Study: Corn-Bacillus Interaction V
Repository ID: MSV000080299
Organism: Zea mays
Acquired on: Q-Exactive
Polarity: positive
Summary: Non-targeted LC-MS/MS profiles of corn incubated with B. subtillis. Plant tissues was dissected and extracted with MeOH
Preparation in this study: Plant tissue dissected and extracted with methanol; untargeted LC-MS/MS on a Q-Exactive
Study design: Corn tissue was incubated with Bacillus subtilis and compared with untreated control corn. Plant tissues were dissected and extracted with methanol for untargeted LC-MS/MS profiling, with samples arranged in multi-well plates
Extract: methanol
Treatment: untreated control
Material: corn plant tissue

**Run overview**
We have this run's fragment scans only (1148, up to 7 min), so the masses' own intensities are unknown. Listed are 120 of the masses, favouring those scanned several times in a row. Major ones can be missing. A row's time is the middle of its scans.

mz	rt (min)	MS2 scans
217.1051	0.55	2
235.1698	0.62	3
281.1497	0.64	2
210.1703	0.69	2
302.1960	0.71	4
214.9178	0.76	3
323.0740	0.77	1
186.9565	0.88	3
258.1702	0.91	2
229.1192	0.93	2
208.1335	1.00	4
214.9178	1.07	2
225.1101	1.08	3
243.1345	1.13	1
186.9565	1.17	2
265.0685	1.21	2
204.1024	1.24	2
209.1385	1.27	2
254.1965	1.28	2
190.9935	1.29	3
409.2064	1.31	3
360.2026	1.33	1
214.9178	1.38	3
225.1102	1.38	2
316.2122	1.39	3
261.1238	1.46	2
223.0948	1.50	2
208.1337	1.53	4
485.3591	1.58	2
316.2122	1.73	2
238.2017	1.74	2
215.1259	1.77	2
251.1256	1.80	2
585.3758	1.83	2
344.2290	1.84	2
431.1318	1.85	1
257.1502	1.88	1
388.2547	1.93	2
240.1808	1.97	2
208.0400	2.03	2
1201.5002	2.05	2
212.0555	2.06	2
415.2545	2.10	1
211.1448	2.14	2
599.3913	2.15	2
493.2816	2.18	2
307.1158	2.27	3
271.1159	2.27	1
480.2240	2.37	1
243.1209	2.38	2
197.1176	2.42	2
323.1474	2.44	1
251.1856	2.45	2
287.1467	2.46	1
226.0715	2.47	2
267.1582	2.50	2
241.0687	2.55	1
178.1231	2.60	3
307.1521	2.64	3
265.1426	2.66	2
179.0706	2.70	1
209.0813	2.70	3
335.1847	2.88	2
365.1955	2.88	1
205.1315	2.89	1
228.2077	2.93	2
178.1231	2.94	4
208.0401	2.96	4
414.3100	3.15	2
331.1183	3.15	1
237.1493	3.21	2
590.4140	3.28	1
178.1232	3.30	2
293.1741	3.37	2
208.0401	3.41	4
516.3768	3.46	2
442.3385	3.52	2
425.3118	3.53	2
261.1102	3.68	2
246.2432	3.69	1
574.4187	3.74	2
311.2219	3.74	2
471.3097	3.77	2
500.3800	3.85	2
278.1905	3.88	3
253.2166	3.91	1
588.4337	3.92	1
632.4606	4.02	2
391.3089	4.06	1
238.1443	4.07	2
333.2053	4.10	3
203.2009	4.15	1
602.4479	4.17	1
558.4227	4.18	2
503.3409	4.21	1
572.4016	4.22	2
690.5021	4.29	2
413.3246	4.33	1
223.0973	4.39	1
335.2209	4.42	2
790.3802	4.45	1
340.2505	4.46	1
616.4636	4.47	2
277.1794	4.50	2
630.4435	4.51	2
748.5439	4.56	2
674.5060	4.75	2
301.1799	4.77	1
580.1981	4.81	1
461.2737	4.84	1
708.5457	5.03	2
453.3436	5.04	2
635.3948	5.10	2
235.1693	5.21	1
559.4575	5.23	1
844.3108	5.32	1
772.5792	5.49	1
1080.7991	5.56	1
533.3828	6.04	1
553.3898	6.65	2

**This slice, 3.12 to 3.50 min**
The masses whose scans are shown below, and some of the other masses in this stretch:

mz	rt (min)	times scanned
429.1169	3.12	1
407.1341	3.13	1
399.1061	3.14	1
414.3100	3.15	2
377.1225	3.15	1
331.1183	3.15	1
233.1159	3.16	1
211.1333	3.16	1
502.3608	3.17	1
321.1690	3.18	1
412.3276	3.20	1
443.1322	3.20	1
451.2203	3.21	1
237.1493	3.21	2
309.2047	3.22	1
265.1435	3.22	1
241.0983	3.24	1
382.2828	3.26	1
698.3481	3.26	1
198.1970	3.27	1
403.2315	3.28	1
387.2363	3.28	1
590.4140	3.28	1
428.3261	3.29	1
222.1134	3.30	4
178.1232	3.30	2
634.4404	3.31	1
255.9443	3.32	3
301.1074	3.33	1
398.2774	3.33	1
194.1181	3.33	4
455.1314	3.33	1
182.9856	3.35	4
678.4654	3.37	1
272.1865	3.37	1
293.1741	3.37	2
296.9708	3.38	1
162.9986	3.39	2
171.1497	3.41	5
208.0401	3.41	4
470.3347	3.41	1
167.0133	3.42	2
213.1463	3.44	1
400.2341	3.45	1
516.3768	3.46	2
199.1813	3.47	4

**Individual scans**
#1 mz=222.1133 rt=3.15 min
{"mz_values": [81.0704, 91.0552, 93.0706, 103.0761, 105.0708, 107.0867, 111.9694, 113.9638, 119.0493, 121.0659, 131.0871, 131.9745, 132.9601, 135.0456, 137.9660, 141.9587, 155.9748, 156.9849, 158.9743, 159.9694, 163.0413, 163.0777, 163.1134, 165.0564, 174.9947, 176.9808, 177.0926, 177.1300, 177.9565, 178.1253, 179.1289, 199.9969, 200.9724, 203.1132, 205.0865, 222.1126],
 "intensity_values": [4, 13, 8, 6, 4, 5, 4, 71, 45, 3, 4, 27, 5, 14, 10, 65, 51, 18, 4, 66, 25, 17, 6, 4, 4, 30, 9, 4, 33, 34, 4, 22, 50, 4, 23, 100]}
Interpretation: Composition C12H16NO3+; not identified further. This scan alone may not settle the call. Much of the strong signal is not assigned to this ion.

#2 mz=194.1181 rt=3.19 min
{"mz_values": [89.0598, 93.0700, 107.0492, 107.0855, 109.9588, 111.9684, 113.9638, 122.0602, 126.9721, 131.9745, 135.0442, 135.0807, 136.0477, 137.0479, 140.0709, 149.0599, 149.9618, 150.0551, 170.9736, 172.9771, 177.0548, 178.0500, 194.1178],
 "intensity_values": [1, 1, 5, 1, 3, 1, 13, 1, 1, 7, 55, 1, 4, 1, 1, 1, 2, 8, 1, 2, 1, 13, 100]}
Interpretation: C11H16NO2+; most likely C11H15NO2 as [M+H]+. No structure assigned.
Annotated peaks:
- 107.0492 C7H7O+ (C4H9NO lost)
- 135.0442 C8H7O2+ (C3H9N lost)
- 150.0551 C8H8NO2+ (C3H8 lost)
- 194.1178 C11H16NO2+ (precursor)

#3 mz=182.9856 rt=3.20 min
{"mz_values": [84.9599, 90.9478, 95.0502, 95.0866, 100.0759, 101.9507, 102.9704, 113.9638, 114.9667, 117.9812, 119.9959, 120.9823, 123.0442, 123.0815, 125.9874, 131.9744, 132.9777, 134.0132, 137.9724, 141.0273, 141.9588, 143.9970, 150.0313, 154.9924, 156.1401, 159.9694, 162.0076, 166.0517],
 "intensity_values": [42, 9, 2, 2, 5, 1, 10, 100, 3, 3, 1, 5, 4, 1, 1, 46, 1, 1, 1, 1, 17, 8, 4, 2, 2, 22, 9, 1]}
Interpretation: Reads as inorganic or metal-containing ion.

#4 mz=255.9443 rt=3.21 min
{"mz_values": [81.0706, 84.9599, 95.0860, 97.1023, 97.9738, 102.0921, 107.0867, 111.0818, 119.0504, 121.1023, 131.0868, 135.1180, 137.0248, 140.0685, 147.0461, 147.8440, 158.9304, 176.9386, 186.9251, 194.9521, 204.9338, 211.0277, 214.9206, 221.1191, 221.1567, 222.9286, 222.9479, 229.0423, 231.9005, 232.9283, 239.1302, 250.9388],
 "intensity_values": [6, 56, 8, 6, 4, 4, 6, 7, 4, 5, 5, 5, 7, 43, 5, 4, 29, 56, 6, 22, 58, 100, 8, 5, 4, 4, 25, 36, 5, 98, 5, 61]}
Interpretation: Reads as inorganic or metal-containing ion.

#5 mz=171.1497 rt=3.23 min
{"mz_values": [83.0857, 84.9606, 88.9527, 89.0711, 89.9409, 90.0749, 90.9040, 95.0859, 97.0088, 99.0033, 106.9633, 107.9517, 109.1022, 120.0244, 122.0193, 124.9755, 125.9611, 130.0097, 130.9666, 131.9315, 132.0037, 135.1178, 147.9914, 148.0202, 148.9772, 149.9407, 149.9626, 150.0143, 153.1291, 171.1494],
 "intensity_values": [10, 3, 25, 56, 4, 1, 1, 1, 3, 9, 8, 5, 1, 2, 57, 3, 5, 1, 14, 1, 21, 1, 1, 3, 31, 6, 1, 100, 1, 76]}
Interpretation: Ion formula probably C9H19N2O+. This spectrum alone may not be enough to confirm it. Much of the strong signal is not assigned to this ion.

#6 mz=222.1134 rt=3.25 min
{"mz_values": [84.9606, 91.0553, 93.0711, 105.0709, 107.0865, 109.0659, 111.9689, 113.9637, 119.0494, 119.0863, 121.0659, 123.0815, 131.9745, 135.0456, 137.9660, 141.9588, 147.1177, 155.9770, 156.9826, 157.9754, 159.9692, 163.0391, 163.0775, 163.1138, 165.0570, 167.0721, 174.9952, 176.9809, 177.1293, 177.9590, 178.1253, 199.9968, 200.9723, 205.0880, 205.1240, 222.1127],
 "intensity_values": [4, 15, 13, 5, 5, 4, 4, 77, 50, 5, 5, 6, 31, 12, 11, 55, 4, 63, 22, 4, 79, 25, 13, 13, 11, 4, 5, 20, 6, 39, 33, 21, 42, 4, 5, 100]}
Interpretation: Composition C12H16NO3+; not identified further. This scan alone may not settle the call. Much of the strong signal is not assigned to this ion.

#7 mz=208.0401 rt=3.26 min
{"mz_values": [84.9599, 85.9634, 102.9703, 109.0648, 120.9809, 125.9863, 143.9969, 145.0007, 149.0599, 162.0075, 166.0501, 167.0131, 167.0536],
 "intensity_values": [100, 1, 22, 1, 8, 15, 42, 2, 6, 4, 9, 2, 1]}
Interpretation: Probably not a sample metabolite as such: calcium adduct ion, CaC7H10N3O2+.

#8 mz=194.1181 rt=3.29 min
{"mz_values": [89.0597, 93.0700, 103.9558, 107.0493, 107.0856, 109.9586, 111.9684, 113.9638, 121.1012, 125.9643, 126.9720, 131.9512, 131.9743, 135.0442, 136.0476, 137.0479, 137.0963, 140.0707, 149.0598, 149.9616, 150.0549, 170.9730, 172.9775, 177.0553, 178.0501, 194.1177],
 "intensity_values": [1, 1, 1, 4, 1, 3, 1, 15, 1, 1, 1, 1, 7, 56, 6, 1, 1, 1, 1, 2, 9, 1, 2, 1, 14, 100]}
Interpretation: C11H16NO2+; most likely C11H15NO2 as [M+H]+. No structure assigned.
Annotated peaks:
- 107.0493 C7H7O+ (C4H9NO lost)
- 135.0442 C8H7O2+ (C3H9N lost)
- 150.0549 C8H8NO2+ (C3H8 lost)
- 194.1177 C11H16NO2+ (precursor)

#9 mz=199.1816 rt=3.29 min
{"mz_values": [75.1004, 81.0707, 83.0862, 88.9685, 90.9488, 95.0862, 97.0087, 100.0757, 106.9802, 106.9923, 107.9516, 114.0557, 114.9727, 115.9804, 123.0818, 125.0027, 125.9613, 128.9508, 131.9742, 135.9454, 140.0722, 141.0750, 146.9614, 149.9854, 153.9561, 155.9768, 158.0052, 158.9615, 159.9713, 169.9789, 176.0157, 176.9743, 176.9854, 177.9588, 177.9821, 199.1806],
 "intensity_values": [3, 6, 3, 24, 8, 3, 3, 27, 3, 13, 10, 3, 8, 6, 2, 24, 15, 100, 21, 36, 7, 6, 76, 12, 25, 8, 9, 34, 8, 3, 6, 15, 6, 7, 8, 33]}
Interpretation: Ion formula probably C11H23N2O+. This spectrum alone may not be enough to confirm it. Much of the strong signal is not assigned to this ion.

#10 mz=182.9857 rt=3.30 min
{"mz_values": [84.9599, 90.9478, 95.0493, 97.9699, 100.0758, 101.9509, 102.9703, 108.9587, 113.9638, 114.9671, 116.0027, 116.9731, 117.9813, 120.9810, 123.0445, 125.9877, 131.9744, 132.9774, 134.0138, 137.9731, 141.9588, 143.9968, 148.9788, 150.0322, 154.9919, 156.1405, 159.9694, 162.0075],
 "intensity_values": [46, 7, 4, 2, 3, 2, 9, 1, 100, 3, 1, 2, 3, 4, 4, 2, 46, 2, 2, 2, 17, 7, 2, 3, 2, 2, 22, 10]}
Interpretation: Reads as inorganic or metal-containing ion.

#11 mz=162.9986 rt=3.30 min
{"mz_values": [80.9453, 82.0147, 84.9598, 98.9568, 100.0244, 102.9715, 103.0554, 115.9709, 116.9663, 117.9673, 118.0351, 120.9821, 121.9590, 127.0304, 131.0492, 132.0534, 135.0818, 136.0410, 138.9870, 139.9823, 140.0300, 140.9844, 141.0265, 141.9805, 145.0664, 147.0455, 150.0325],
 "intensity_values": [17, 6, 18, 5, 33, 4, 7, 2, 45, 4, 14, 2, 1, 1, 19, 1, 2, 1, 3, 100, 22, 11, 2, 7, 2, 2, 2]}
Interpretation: Reads as inorganic or metal-containing ion. This scan alone may not settle the call.

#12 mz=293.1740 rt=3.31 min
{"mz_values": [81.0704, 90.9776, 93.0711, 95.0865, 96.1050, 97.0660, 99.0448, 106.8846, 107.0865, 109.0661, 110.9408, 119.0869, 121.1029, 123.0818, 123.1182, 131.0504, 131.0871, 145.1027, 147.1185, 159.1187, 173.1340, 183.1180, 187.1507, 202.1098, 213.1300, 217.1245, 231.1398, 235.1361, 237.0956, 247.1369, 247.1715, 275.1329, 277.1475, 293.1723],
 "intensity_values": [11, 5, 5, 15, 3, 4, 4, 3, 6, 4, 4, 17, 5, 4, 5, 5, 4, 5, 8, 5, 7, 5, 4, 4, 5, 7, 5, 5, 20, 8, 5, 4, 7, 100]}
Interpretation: Precursor loses C3H9NO2 to 202.1098. Fragments with one fitting formula: 99.0448 C5H7O2+, 81.0704 C6H9+. No confident formula. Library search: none.

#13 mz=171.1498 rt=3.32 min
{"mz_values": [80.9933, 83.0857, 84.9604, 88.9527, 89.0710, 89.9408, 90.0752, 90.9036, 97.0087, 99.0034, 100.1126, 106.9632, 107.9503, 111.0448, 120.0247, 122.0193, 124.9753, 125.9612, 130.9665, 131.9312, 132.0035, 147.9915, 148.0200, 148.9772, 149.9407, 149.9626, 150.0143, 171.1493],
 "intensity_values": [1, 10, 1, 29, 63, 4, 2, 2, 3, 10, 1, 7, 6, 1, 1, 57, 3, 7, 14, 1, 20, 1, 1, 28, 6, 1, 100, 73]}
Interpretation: Ion formula probably C9H19N2O+. This spectrum alone may not be enough to confirm it. Much of the strong signal is not assigned to this ion.

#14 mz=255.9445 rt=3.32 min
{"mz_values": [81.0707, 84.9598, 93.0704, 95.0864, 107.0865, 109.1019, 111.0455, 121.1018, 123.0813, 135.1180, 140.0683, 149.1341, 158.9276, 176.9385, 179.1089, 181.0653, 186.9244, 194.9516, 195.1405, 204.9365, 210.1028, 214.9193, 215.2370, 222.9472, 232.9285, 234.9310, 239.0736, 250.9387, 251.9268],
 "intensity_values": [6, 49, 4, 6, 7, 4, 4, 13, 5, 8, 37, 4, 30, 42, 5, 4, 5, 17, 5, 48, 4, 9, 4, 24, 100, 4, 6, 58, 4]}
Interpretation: Reads as inorganic or metal-containing ion.

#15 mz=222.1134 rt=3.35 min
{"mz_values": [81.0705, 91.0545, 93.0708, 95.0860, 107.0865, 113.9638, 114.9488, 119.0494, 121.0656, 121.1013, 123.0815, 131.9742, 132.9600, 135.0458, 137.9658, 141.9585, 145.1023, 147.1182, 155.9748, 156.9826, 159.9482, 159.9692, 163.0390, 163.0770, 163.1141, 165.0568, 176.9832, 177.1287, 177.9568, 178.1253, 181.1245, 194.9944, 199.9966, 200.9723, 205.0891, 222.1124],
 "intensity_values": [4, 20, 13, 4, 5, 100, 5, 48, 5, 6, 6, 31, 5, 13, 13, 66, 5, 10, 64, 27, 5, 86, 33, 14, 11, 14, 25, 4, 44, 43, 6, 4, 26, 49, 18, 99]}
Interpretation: Composition C12H16NO3+; not identified further. This scan alone may not settle the call. Much of the strong signal is not assigned to this ion.

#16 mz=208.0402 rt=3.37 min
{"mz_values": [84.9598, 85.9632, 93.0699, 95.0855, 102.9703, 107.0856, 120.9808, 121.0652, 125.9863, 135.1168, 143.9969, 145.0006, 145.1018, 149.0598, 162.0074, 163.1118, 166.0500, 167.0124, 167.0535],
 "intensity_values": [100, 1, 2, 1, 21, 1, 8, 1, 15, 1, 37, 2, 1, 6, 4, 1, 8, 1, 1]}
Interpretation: Probably not a sample metabolite as such: calcium adduct ion, CaC7H10N3O2+.

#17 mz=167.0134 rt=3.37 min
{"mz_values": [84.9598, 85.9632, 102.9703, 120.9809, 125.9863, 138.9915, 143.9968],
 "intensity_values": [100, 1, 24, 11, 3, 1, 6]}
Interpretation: Reads as inorganic or metal-containing ion.

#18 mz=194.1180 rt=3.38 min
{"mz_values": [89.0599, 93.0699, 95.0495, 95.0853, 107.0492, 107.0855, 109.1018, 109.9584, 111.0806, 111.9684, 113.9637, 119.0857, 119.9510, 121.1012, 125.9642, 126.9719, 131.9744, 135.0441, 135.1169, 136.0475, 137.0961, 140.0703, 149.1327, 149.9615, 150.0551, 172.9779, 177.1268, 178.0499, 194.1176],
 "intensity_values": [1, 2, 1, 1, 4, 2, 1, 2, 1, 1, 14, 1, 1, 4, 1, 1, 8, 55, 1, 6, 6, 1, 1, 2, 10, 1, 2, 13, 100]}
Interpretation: C11H16NO2+; most likely C11H15NO2 as [M+H]+. No structure assigned.
Annotated peaks:
- 107.0492 C7H7O+ (C4H9NO lost)
- 121.1012 C9H13+ (C2H3NO2 lost)
- 135.0441 C8H7O2+ (C3H9N lost)
- 137.0961 C9H13O+ (C2H3NO lost)
- 150.0551 C8H8NO2+ (C3H8 lost)
- 194.1176 C11H16NO2+ (precursor)

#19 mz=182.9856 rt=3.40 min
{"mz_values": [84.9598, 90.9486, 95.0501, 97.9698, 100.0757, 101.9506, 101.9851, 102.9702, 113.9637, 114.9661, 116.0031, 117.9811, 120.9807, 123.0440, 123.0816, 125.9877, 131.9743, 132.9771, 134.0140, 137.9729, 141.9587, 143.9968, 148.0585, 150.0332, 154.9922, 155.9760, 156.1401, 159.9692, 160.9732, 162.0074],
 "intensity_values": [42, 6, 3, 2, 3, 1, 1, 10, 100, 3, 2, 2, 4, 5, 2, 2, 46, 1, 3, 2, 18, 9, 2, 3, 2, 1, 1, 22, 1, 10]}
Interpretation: Reads as inorganic or metal-containing ion.

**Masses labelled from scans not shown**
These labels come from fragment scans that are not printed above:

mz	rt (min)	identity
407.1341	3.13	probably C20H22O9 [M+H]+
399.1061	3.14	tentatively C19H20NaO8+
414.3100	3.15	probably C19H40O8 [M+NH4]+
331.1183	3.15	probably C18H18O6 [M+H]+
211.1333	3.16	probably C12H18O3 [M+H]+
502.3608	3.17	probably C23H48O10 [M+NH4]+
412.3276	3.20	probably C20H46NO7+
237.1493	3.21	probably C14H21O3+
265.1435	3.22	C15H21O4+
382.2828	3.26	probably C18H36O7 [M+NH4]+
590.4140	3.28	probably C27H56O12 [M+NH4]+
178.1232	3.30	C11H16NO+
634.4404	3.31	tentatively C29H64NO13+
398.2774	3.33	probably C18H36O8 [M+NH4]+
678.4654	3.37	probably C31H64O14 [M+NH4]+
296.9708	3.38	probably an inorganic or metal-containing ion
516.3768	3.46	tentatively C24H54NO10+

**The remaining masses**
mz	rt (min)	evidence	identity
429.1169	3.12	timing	probably [M+Na]+ of the molecule that gives 407.1341 (C20H22O9)
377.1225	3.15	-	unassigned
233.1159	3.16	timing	probably [M+Na]+ of the molecule that gives 211.1333 (C12H18O3)
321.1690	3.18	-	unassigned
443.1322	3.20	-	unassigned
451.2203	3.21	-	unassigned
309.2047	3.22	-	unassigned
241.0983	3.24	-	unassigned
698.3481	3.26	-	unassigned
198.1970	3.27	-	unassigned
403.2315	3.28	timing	probably [M+Na]+ of the molecule that gives 398.2774 (C18H36O8)
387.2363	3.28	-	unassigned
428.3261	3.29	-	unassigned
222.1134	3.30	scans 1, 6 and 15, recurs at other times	probably C12H16NO3+ (the spectrum may be mixed) (perhaps background, or a peak's tail)
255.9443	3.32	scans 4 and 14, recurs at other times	probably an inorganic or metal-containing ion (perhaps background, or a peak's tail)
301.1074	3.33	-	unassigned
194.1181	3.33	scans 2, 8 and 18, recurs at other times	probably C11H15NO2 [M+H]+ (perhaps background, or a peak's tail)
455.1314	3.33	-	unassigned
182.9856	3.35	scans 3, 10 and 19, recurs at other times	probably an inorganic or metal-containing ion (perhaps background, or a peak's tail)
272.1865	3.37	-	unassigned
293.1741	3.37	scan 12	unassigned
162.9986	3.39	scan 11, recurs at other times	probably an inorganic or metal-containing ion (perhaps background, or a peak's tail)
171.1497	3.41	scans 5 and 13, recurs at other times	tentatively C9H19N2O+ (the spectrum may be mixed) (perhaps background, or a peak's tail)
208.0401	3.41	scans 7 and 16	probably a calcium adduct ion
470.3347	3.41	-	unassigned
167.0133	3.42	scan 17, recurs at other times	probably an inorganic or metal-containing ion (perhaps background, or a peak's tail)
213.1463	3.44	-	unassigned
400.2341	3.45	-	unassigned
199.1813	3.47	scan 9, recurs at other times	tentatively C11H23N2O+ (the spectrum may be mixed) (perhaps background, or a peak's tail)

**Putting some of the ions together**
- At 3.13 min, 2 masses probably come from one molecule, C20H22O9: 407.1341 [M+H]+ and 429.1169 [M+Na]+.
- At 3.16 min, 2 masses probably come from one molecule, C12H18O3: 211.1333 [M+H]+ and 233.1159 [M+Na]+.
- At 3.33 min, 2 masses probably come from one molecule, C18H36O8: 398.2774 [M+NH4]+ and 403.2315 [M+Na]+.